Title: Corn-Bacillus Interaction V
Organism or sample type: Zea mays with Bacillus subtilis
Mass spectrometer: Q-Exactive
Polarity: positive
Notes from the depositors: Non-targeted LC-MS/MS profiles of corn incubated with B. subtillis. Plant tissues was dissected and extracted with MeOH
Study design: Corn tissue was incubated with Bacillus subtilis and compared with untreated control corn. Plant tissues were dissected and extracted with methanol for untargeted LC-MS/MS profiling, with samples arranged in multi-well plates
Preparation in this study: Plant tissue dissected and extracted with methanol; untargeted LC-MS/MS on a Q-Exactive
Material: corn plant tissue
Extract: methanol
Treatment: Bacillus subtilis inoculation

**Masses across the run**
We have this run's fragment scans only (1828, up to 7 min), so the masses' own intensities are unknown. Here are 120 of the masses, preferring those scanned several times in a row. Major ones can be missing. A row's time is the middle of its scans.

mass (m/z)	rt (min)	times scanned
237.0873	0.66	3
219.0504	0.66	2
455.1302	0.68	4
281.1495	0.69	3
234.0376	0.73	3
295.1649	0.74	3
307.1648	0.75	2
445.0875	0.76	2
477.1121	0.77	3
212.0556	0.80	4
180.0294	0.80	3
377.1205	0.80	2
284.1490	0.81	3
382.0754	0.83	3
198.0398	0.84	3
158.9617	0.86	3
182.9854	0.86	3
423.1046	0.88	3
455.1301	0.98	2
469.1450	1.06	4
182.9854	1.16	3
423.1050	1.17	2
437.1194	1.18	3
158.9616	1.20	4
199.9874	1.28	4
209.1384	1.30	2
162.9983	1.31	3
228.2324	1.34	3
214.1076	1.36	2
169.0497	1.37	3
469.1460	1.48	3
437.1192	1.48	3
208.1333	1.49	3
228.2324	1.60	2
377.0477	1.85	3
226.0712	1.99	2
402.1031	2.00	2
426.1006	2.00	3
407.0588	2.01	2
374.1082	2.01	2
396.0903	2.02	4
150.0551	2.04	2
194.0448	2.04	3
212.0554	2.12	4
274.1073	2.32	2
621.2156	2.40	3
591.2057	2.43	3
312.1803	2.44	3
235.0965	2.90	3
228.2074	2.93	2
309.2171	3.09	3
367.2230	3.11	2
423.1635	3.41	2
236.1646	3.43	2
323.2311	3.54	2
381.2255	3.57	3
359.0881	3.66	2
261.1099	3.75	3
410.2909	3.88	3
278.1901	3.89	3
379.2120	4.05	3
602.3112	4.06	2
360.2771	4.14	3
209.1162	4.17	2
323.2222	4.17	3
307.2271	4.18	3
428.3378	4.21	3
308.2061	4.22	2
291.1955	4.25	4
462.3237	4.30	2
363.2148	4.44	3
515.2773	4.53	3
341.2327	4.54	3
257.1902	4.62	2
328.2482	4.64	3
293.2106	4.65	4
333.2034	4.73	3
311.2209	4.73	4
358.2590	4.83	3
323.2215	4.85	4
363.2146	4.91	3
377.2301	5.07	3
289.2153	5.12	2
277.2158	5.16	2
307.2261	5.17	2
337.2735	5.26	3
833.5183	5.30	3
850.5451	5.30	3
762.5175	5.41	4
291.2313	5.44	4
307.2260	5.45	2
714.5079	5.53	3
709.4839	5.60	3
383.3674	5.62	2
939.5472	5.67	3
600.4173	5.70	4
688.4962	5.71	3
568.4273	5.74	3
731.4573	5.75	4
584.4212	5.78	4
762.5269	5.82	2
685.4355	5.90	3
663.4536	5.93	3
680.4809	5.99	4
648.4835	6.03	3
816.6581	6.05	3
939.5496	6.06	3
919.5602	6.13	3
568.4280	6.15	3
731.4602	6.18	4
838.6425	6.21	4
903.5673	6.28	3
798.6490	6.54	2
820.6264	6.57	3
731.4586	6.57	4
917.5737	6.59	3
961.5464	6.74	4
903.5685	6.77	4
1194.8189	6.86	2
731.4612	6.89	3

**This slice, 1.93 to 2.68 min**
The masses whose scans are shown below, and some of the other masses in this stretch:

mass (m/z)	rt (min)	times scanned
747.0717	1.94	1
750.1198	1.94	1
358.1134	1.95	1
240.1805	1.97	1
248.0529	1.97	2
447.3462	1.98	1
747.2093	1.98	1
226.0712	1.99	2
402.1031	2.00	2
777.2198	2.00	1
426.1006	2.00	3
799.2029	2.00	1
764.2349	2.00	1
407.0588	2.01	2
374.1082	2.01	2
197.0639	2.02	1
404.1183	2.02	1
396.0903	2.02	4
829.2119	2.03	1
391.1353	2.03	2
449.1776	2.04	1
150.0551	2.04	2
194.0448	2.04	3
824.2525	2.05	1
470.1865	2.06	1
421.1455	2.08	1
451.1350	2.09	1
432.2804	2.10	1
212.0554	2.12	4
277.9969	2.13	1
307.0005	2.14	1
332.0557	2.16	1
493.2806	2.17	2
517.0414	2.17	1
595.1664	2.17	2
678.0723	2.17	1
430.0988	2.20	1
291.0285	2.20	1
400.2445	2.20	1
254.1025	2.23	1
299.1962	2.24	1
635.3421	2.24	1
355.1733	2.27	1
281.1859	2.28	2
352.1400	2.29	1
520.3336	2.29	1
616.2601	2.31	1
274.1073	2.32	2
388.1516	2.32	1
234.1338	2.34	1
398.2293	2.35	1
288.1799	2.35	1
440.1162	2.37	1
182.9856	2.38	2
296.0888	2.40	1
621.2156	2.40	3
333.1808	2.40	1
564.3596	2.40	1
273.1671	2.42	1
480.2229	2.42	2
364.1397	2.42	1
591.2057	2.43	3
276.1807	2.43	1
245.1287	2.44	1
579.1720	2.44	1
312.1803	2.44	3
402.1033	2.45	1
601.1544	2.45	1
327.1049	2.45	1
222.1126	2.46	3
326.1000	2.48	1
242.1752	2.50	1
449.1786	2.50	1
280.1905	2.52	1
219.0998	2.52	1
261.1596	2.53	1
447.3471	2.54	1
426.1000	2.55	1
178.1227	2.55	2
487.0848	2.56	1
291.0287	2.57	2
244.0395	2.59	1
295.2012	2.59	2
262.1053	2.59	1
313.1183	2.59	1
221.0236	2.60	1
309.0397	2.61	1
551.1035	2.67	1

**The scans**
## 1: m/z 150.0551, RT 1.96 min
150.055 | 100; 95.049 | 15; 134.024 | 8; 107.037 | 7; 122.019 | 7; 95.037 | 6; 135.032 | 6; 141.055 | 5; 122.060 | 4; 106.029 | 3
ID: The ion is C8H8NO2+. May be an in-source fragment. (p = 1.00).
Peaks:
150.055 C8H8NO2+ precursor
135.032 C7H5NO2+•
134.024 C7H4NO2+ (loss of CH4)
122.060 C7H8NO+ (loss of CO)
107.037 C6H5NO+•
106.029 C6H4NO+ (loss of C2H4O)
95.049 C6H7O+ (loss of C2HNO)
95.037 C5H5NO+•

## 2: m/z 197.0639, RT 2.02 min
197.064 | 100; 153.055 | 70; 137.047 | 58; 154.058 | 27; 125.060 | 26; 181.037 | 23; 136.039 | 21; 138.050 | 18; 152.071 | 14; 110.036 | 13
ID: Likely formula C9H9NO4 ([M+H]+, ion C9H10NO4+). What was isolated is the M+1 isotope of that ion. (p = 0.91)

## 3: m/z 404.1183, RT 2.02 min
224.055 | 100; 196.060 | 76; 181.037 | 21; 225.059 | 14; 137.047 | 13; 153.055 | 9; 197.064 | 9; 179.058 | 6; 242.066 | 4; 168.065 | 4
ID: [M+H]+ of C16H21NO11; a weak lead is COc1ccc2c(c1OC)OC(OC1OC(CO)C(O)C(O)C1O)C(=O)N2O or something close to it. (p = 0.58). Likely class: Organooxygen compounds.
Peaks:
242.066 C10H12NO6+ (loss of C6H10O5)
224.055 C10H10NO5+ (loss of C6H12O6)
196.060 C9H10NO4+
181.037 C8H7NO4+•
153.055 C8H9O3+
137.047 C7H7NO2+•

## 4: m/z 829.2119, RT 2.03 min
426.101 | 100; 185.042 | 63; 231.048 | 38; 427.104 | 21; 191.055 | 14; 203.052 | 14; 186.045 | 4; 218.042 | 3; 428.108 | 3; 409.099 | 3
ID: Elutes with scan 3, and the two masses fit one molecule, C16H21NO11, as [M+H]+ there and [2M+Na]+ here. The ion is then C32H42N2NaO22+.
Peaks:
426.101 C16H21NNaO11+
231.048 C7H12NaO7+
203.052 C6H12NaO6+
191.055 C7H11O6+
185.042 C6H10NaO5+

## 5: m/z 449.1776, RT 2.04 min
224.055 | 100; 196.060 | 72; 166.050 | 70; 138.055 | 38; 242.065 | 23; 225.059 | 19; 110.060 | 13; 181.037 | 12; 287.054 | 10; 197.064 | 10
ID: Best ion formula, uncertain: C18H29N2O11+. (p = 0.76).
Peaks:
287.054 C15H11O6+
242.065 C10H12NO6+
224.055 C10H10NO5+
196.060 C9H10NO4+
181.037 C8H7NO4+•
166.050 C8H8NO3+
138.055 C7H8NO2+
110.060 C6H8NO+

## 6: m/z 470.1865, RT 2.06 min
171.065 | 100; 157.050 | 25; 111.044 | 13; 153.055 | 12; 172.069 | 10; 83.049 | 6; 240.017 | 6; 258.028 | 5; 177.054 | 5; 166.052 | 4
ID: Likely formula C18H28O13 ([M+NH4]+, ion C18H32NO13+). (p = 0.88).
Peaks:
177.054 C10H9O3+
171.065 C8H11O4+
157.050 C7H9O4+
153.055 C8H9O3+
111.044 C6H7O2+
83.049 C5H7O+

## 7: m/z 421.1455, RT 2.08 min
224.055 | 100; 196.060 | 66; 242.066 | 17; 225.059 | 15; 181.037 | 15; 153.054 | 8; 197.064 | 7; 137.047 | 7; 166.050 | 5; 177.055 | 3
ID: Comes out with scan 3, and together they fit one molecule, C16H21NO11, as [M+H]+ there and [M+NH4]+ here. [M+NH4]+ of C16H21NO11; probably COc1ccc2c(c1OC)OC(OC1OC(CO)C(O)C(O)C1O)C(=O)N2O or a near isomer. (p = 0.72).
Peaks:
242.066 C10H12NO6+ (loss of C6H13NO5)
224.055 C10H10NO5+ (loss of C6H15NO6)
196.060 C9H10NO4+
181.037 C8H7NO4+•
166.050 C8H8NO3+
153.054 C8H9O3+

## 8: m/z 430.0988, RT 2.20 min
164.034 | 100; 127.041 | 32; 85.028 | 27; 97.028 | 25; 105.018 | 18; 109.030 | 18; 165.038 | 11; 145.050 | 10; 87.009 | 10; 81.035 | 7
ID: Likely formula C17H19NO12 ([M+H]+, ion C17H20NO12+). (p = 0.98).
Peaks:
164.034 C8H6NO3+
145.050 C6H9O4+
105.018 C3H5O4+
97.028 C5H5O2+
87.009 C3H3O3+
85.028 C4H5O2+
81.035 C5H5O+
Possible structures for C17H19NO12 [M+H]+ (probability):
O=C(O)CC(=O)OCC1OC(OC2Oc3ccccc3N(O)C2=O)C(O)C(O)C1O (in silico) (16%)
something else (84%)

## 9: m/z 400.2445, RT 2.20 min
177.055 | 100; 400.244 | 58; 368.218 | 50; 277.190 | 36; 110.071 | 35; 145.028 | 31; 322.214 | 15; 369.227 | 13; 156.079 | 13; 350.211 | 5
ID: Best ion formula, uncertain: C19H34N3O6+. (p = 0.51).
Peaks:
400.244 C19H34N3O6+ precursor
369.227 C18H31N3O5+•
368.218 C18H30N3O5+ (loss of CH4O)
322.214 C17H28N3O3+ (loss of C2H6O3)
277.190 C16H25N2O2+ (loss of C3H9NO4)
177.055 C10H9O3+
145.028 C9H5O2+
110.071 C5H8N3+

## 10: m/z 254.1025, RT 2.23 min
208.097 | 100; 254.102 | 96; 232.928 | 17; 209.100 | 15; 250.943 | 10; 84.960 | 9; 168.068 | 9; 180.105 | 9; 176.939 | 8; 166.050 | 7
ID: Best ion formula, uncertain: C12H16NO5+. (p = 0.76).
Peaks:
254.102 C12H16NO5+ precursor
208.097 C11H14NO3+ (loss of CH2O2)
166.050 C8H8NO3+ (loss of C4H8O2)

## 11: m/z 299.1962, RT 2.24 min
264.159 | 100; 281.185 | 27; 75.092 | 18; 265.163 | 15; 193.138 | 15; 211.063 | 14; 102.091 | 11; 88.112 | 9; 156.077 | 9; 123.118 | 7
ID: Best ion formula, uncertain: C15H27N2O4+. (p = 0.59).
Peaks:
281.185 C15H25N2O3+ (loss of H2O)
264.159 C15H22NO3+ (loss of H2O + NH3)
102.091 C5H12NO+ (loss of C10H15NO3)
88.112 C5H14N+
75.092 C3H11N2+

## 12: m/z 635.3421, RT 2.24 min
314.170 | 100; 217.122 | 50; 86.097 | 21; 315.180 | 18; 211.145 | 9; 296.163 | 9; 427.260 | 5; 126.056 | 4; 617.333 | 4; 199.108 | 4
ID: Likely formula C30H46N6O9 ([M+H]+, ion C30H47N6O9+). (p = 0.92).
Peaks:
427.260 C25H35N2O4+
314.170 C14H24N3O5+
217.122 C14H17O2+
211.145 C11H19N2O2+
86.097 C5H12N+
Possible structures for C30H46N6O9 [M+H]+ (probability):
CC(C)CC(NC(=O)C1CCCN1C(=O)C1CCC(=O)N1)C(=O)N1CCCC1C(=O)N1CCCC1C(=O)NC(C(=O)O)C(C)O (in silico) (13%)
CCC(C)C(NC(=O)C1CCCN1C(=O)C1CCC(=O)N1)C(=O)N1CCCC1C(=O)N1CCCC1C(=O)NC(C(=O)O)C(C)O (in silico) (3%)
something else (84%)

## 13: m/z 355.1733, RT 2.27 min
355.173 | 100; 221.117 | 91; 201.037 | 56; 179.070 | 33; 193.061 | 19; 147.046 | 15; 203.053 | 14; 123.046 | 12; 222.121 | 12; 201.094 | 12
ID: Likely formula C16H28O7 ([M+Na]+, ion C16H28NaO7+). (p = 0.92).
Peaks:
355.173 C16H28NaO7+ precursor
221.117 C13H17O3+
203.053 C6H12NaO6+ (loss of C10H16O)
201.037 C6H10NaO6+ (loss of C10H18O)
179.070 C10H11O3+

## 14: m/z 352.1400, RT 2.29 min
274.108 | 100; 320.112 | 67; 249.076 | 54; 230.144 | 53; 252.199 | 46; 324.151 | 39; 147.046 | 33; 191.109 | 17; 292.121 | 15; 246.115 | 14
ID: Mass differences fit CH4O to 320.112.

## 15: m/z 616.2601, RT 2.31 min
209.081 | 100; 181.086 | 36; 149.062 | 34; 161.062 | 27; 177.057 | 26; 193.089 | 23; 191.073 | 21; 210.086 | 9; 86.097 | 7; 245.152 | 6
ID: The ion is C28H42NO14+. (p = 1.00).
Peaks:
245.152 C16H21O2+
209.081 C11H13O4+
193.089 C14H11N+•
191.073 C14H9N+•
181.086 C10H13O3+
177.057 C13H7N+•

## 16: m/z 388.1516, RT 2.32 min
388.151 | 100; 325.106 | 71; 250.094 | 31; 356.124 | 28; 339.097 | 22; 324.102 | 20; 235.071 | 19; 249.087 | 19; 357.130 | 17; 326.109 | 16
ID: Best ion formula, uncertain: C19H22N3O6+. (p = 0.72).
Peaks:
388.151 C19H22N3O6+ precursor
357.130 C18H19N3O5+•
356.124 C18H18N3O5+ (loss of CH4O)
339.097 C18H15N2O5+
250.094 C12H14N2O4+•
249.087 C12H13N2O4+ (loss of C7H9NO2)
235.071 C11H11N2O4+ (loss of C8H11NO2)

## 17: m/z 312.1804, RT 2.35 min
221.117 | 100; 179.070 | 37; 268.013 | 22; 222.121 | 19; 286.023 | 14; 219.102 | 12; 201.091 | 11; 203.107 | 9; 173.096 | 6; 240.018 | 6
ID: Mass differences fit C3H9NO2 to 221.117. Formula candidates: C16H26NO5+, score 0.24.

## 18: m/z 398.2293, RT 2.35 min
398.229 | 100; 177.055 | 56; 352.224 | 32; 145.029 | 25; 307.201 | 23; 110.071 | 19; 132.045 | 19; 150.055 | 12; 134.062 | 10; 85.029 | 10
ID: Mass differences fit CH2O2 to 352.224. Formula candidates: C19H32N3O6+, score 0.64. The first would be C19H31N3O6 as [M+H]+. If C19H32N3O6+: fragment formulas: 352.224 C18H30N3O4+, 307.201 C17H27N2O3+, 177.055 C10H9O3+, 150.055 C8H8NO2+, 145.029 C9H5O2+, 132.045 C8H6NO+, 110.071 C5H8N3+, 85.029 C4H5O2+.

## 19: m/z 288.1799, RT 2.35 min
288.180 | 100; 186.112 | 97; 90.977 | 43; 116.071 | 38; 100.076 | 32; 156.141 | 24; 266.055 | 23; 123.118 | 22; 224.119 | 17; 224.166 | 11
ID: Likely formula C14H25NO5 ([M+H]+, ion C14H26NO5+). (p = 0.81).
Peaks:
288.180 C14H26NO5+ precursor
186.112 C9H16NO3+ (loss of C5H10O2)
116.071 C5H10NO2+ (loss of C9H16O3)
100.076 C5H10NO+ (loss of C9H16O4)
Possible structures for C14H25NO5 [M+H]+ (probability):
dipropyl 2-morpholin-4-ylbutanedioate, CCCOC(=O)CC(C(=O)OCCC)N1CCOCC1 (31%)
something else (69%)

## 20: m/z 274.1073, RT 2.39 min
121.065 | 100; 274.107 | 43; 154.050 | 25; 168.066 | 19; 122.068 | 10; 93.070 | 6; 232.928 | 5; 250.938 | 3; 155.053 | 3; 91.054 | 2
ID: Likely formula C15H15NO4 ([M+H]+, ion C15H16NO4+). (p = 0.87).
Peaks:
274.107 C15H16NO4+ precursor
168.066 C8H10NO3+ (loss of C7H6O)
154.050 C7H8NO3+ (loss of C8H8O)
121.065 C8H9O+ (loss of C7H7NO3)
93.070 C7H9+ (loss of C8H7NO4)

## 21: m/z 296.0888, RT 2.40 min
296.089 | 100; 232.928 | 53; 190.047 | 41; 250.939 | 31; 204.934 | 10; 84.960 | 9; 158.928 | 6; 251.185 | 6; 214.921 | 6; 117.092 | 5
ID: Comes out with scan 20, and the two masses fit one molecule, C15H15NO4, as [M+H]+ there and [M+Na]+ here. The ion is then C15H15NNaO4+.

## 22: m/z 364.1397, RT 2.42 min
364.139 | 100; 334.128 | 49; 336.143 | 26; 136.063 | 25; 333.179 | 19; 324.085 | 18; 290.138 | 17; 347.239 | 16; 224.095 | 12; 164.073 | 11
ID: Mass differences fit CH2O to 334.128.

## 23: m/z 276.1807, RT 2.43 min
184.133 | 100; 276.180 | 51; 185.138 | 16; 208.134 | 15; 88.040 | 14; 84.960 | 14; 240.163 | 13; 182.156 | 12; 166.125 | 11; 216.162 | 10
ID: Best ion formula, uncertain: C13H26NO5+. A better scan would help confirm this. (p = 0.74).
Peaks:
276.180 C13H26NO5+ precursor
208.134 C12H18NO2+
184.133 C10H18NO2+ (loss of C3H8O3)
88.040 C3H6NO2+ (loss of C10H20O3)

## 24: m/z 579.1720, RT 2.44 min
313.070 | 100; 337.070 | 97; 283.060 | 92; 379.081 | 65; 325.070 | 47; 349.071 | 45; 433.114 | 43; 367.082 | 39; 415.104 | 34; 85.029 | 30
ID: Likely formula C27H30O14 ([M+H]+, ion C27H31O14+). (p = 0.98).
Peaks:
433.114 C21H21O10+ (loss of C6H10O4)
415.104 C21H19O9+ (loss of C6H12O5)
367.082 C20H15O7+
337.070 C19H13O6+
325.070 C18H13O6+
313.070 C17H13O6+
283.060 C16H11O5+
85.029 C4H5O2+

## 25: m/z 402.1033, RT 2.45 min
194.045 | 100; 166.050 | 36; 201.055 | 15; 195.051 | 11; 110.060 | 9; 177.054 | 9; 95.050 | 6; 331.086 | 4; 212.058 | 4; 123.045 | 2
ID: Likely formula C16H19NO11 ([M+H]+, ion C16H20NO11+). (p = 0.98).
Peaks:
201.055 C12H9O3+
194.045 C9H8NO4+
177.054 C10H9O3+
166.050 C8H8NO3+
110.060 C6H8NO+
95.050 C6H7O+

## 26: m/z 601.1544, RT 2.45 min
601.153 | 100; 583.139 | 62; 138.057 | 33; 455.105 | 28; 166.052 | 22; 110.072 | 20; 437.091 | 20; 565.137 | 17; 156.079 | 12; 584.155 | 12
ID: Appears at about the same time as scan 24, and the two masses fit one molecule, C27H30O14, as [M+H]+ there and [M+Na]+ here. The ion is then C27H30NaO14+.

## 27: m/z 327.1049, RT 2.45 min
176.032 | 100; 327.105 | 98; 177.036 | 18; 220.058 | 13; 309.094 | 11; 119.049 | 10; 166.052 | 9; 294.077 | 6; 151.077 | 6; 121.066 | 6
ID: Mass differences fit H2O to 309.094.

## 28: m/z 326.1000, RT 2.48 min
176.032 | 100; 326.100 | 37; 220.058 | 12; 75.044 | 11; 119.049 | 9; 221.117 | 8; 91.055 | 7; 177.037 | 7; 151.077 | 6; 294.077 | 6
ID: Best ion formula, uncertain: C16H17NNaO5+. (p = 0.51).
Peaks:
326.100 C16H17NNaO5+ precursor
221.117 C13H17O3+ (loss of C3NNaO2)
220.058 C9H11NNaO4+ (loss of C7H6O)
176.032 C7H7NNaO3+ (loss of C9H10O2)
119.049 C8H7O+
91.055 C7H7+
75.044 C3H7O2+

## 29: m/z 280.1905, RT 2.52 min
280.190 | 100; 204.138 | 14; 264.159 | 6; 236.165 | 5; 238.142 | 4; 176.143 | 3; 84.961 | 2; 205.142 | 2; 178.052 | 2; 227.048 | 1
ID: Best ion formula, uncertain: C16H26NO3+. (p = 0.79).
Peaks:
280.190 C16H26NO3+ precursor
264.159 C15H22NO3+ (loss of CH4)
236.165 C14H22NO2+ (loss of C2H4O)
204.138 C13H18NO+ (loss of C3H8O2)
176.143 C12H18N+ (loss of C4H8O3)

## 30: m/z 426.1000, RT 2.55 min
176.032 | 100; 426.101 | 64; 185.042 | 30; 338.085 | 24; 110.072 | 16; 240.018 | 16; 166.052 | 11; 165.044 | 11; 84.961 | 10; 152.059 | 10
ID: Likely formula C16H21NO11 ([M+Na]+, ion C16H21NNaO11+). (p = 0.74).
Peaks:
426.101 C16H21NNaO11+ precursor
338.085 C13H17NNaO8+ (loss of C3H4O3)
185.042 C6H10NaO5+
176.032 C7H7NNaO3+

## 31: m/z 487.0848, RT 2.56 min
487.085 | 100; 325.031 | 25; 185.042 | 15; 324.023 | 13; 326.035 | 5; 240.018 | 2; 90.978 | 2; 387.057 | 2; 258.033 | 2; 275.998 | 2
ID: [M+Na]+ of C21H20O12; a weak lead is Hyperoside, O=c1c(OC2OC(CO)C(O)C(O)C2O)c(-c2ccc(O)c(O)c2)oc2cc(O)cc(O)c12 or something close to it. (p = 0.62). Likely class: Flavonoids.
Peaks:
487.085 C21H20NaO12+ precursor
387.057 C15H15O12+ (loss of C6H5Na)
325.031 C15H10NaO7+ (loss of C6H10O5)
324.023 C15H9NaO7+•
185.042 C6H10NaO5+

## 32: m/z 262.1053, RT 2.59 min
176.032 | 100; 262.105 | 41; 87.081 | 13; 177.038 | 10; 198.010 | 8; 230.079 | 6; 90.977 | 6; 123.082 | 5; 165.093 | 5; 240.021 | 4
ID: Best ion formula, uncertain: C12H17NNaO4+. (p = 0.79).
Peaks:
262.105 C12H17NNaO4+ precursor
230.079 C11H13NNaO3+ (loss of CH4O)
176.032 C7H7NNaO3+ (loss of C5H10O)
87.081 C5H11O+ (loss of C7H6NNaO3)

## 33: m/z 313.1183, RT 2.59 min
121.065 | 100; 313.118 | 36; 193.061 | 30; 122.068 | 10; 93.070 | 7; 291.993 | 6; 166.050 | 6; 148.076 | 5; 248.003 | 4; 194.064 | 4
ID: Likely formula C17H16N2O4 ([M+H]+, ion C17H17N2O4+). A better scan would help confirm this. (p = 0.82).
Peaks:
313.118 C17H17N2O4+ precursor
193.061 C9H9N2O3+ (loss of C8H8O)
166.050 C8H8NO3+ (loss of C9H9NO)
148.076 C9H10NO+ (loss of C8H7NO3)
121.065 C8H9O+ (loss of C9H8N2O3)
93.070 C7H9+
Possible structures (probability):
O=C1COc2cc(C(=O)NC3CCCc4occc43)ccc2N1 as [M+H]+ (9%)
Miraxanthin-III, O=C(O)C1=CC(=CC=NCCc2ccc(O)cc2)CC(C(=O)O)N1 as [M+H-H2O]+ (4%)
O=C(C=Cc1ccc([N+](=O)[O-])cc1)NCCc1ccc(O)cc1 as [M+H]+ (3%)
something else (84%)

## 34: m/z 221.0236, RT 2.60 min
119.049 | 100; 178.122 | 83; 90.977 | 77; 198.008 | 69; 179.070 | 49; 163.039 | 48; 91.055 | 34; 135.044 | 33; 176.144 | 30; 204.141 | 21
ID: Not annotated.

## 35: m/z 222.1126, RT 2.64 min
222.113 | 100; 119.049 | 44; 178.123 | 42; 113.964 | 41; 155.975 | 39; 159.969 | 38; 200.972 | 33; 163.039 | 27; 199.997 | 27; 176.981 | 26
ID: The ion is C12H16NO3+. Some main peaks are unassigned, so the spectrum may be mixed.

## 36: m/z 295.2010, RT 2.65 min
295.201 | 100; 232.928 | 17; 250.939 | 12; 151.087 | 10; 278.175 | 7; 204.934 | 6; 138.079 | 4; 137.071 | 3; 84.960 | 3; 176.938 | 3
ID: Mass differences fit NH3 to 278.175. Low-mass fragments fit 137.071 C7H9N2O+.

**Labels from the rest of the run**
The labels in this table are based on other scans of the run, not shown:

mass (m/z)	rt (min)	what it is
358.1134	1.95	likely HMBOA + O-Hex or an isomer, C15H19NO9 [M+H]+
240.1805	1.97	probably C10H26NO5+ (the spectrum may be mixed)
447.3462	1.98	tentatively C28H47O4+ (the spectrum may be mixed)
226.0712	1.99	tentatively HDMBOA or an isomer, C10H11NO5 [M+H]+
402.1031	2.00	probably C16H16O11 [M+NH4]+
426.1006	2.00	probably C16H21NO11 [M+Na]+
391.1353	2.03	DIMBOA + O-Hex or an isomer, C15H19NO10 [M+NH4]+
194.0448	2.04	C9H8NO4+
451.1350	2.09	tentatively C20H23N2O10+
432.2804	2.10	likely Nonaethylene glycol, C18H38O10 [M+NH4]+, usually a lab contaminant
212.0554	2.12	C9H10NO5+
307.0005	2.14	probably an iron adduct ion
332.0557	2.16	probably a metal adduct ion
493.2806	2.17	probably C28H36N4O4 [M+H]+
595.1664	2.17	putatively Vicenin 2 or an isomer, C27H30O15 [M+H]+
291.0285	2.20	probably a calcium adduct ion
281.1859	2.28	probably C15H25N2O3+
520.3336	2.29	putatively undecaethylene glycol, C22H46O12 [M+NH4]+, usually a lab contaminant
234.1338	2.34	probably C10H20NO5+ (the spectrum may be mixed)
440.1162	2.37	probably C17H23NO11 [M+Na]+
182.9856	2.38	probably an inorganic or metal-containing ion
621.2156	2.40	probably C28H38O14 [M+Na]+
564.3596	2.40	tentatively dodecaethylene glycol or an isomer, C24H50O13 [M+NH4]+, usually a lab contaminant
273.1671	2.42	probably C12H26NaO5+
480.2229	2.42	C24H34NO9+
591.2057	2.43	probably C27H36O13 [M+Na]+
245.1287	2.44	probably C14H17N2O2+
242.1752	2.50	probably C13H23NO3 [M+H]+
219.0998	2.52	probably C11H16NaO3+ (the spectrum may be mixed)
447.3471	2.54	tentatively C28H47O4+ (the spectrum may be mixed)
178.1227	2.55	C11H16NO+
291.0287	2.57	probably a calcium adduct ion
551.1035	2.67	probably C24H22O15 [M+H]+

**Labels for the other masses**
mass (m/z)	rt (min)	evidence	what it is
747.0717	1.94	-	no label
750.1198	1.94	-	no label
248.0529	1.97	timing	probably [M+Na]+ of the molecule that gives 226.0712 (tentatively HDMBOA or an isomer)
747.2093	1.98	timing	probably [2M+H]+ of the molecule that gives 391.1353 (DIMBOA + O-Hex or an isomer)
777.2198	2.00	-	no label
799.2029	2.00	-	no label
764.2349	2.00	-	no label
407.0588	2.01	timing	probably [M+Na]+ of the molecule that gives 402.1031 (C16H16O11)
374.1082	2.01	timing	probably [M+H]+ of the molecule that gives 391.1353 (DIMBOA + O-Hex or an isomer)
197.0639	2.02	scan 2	perhaps an isotope peak of C9H10NO4+
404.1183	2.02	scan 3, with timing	probably [M+H]+ of the molecule that gives 421.1455 (C16H21NO11)
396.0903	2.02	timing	probably [M+Na]+ of the molecule that gives 391.1353 (DIMBOA + O-Hex or an isomer)
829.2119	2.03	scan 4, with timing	probably [2M+Na]+ of the molecule that gives 421.1455 (C16H21NO11)
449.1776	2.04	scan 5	tentatively C18H29N2O11+
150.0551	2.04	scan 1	C8H8NO2+
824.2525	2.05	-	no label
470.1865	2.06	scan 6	probably C18H28O13 [M+NH4]+
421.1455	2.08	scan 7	likely COc1ccc2c(c1OC)OC(OC1OC(CO)C(O)C(O)C1O)C(=O)N2O or an isomer, C16H21NO11 [M+NH4]+
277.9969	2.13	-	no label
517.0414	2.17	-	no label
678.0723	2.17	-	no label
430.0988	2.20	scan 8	probably C17H19NO12 [M+H]+
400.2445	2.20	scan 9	tentatively C19H34N3O6+
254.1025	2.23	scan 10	tentatively C12H16NO5+
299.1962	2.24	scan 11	tentatively C15H27N2O4+
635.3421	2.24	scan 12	probably C30H46N6O9 [M+H]+
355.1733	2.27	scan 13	probably C16H28O7 [M+Na]+
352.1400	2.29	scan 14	no label
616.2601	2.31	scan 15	C28H42NO14+
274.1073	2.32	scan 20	probably C15H15NO4 [M+H]+
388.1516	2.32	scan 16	tentatively C19H22N3O6+
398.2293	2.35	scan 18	no label
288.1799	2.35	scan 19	probably C14H25NO5 [M+H]+
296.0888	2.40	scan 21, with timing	probably [M+Na]+ of the molecule that gives 274.1073 (C15H15NO4)
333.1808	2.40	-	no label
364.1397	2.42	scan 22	no label
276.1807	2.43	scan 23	tentatively C13H26NO5+
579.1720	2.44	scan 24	probably C27H30O14 [M+H]+
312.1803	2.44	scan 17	no label
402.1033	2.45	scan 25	probably C16H19NO11 [M+H]+
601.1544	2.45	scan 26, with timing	probably [M+Na]+ of the molecule that gives 579.1720 (C27H30O14)
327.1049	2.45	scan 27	no label
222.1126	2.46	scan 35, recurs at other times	probably C12H16NO3+ (the spectrum may be mixed) (perhaps background, or a peak's tail)
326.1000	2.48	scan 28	tentatively C16H17NNaO5+
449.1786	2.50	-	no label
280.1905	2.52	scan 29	tentatively C16H26NO3+
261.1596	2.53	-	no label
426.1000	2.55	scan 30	probably C16H21NO11 [M+Na]+
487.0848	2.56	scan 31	tentatively Hyperoside or an isomer, C21H20O12 [M+Na]+
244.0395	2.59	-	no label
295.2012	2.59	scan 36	no label
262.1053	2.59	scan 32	tentatively C12H17NNaO4+
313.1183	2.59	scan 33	probably C17H16N2O4 [M+H]+
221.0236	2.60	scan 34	no label
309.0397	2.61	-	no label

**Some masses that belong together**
- At 1.99 min, 2 masses probably come from one molecule, tentatively HDMBOA or an isomer (C10H11NO5): 226.0712 [M+H]+ and 248.0529 [M+Na]+.
- At 2.00 min, 2 masses probably come from one molecule, C16H16O11: 402.1031 [M+NH4]+ and 407.0588 [M+Na]+.
- At 2.03 min, 4 masses probably come from one molecule, DIMBOA + O-Hex or an isomer (C15H19NO10): 391.1353 [M+NH4]+, 374.1082 [M+H]+, 396.0903 [M+Na]+ and 747.2093 [2M+H]+.
- At 2.08 min, 3 masses probably come from one molecule, likely COc1ccc2c(c1OC)OC(OC1OC(CO)C(O)C(O)C1O)C(=O)N2O or an isomer (C16H21NO11): 421.1455 [M+NH4]+, 404.1183 [M+H]+ and 829.2119 [2M+Na]+.
- At 2.32 min, 2 masses probably come from one molecule, C15H15NO4: 274.1073 [M+H]+ and 296.0888 [M+Na]+.
- At 2.44 min, 2 masses probably come from one molecule, C27H30O14: 579.1720 [M+H]+ and 601.1544 [M+Na]+.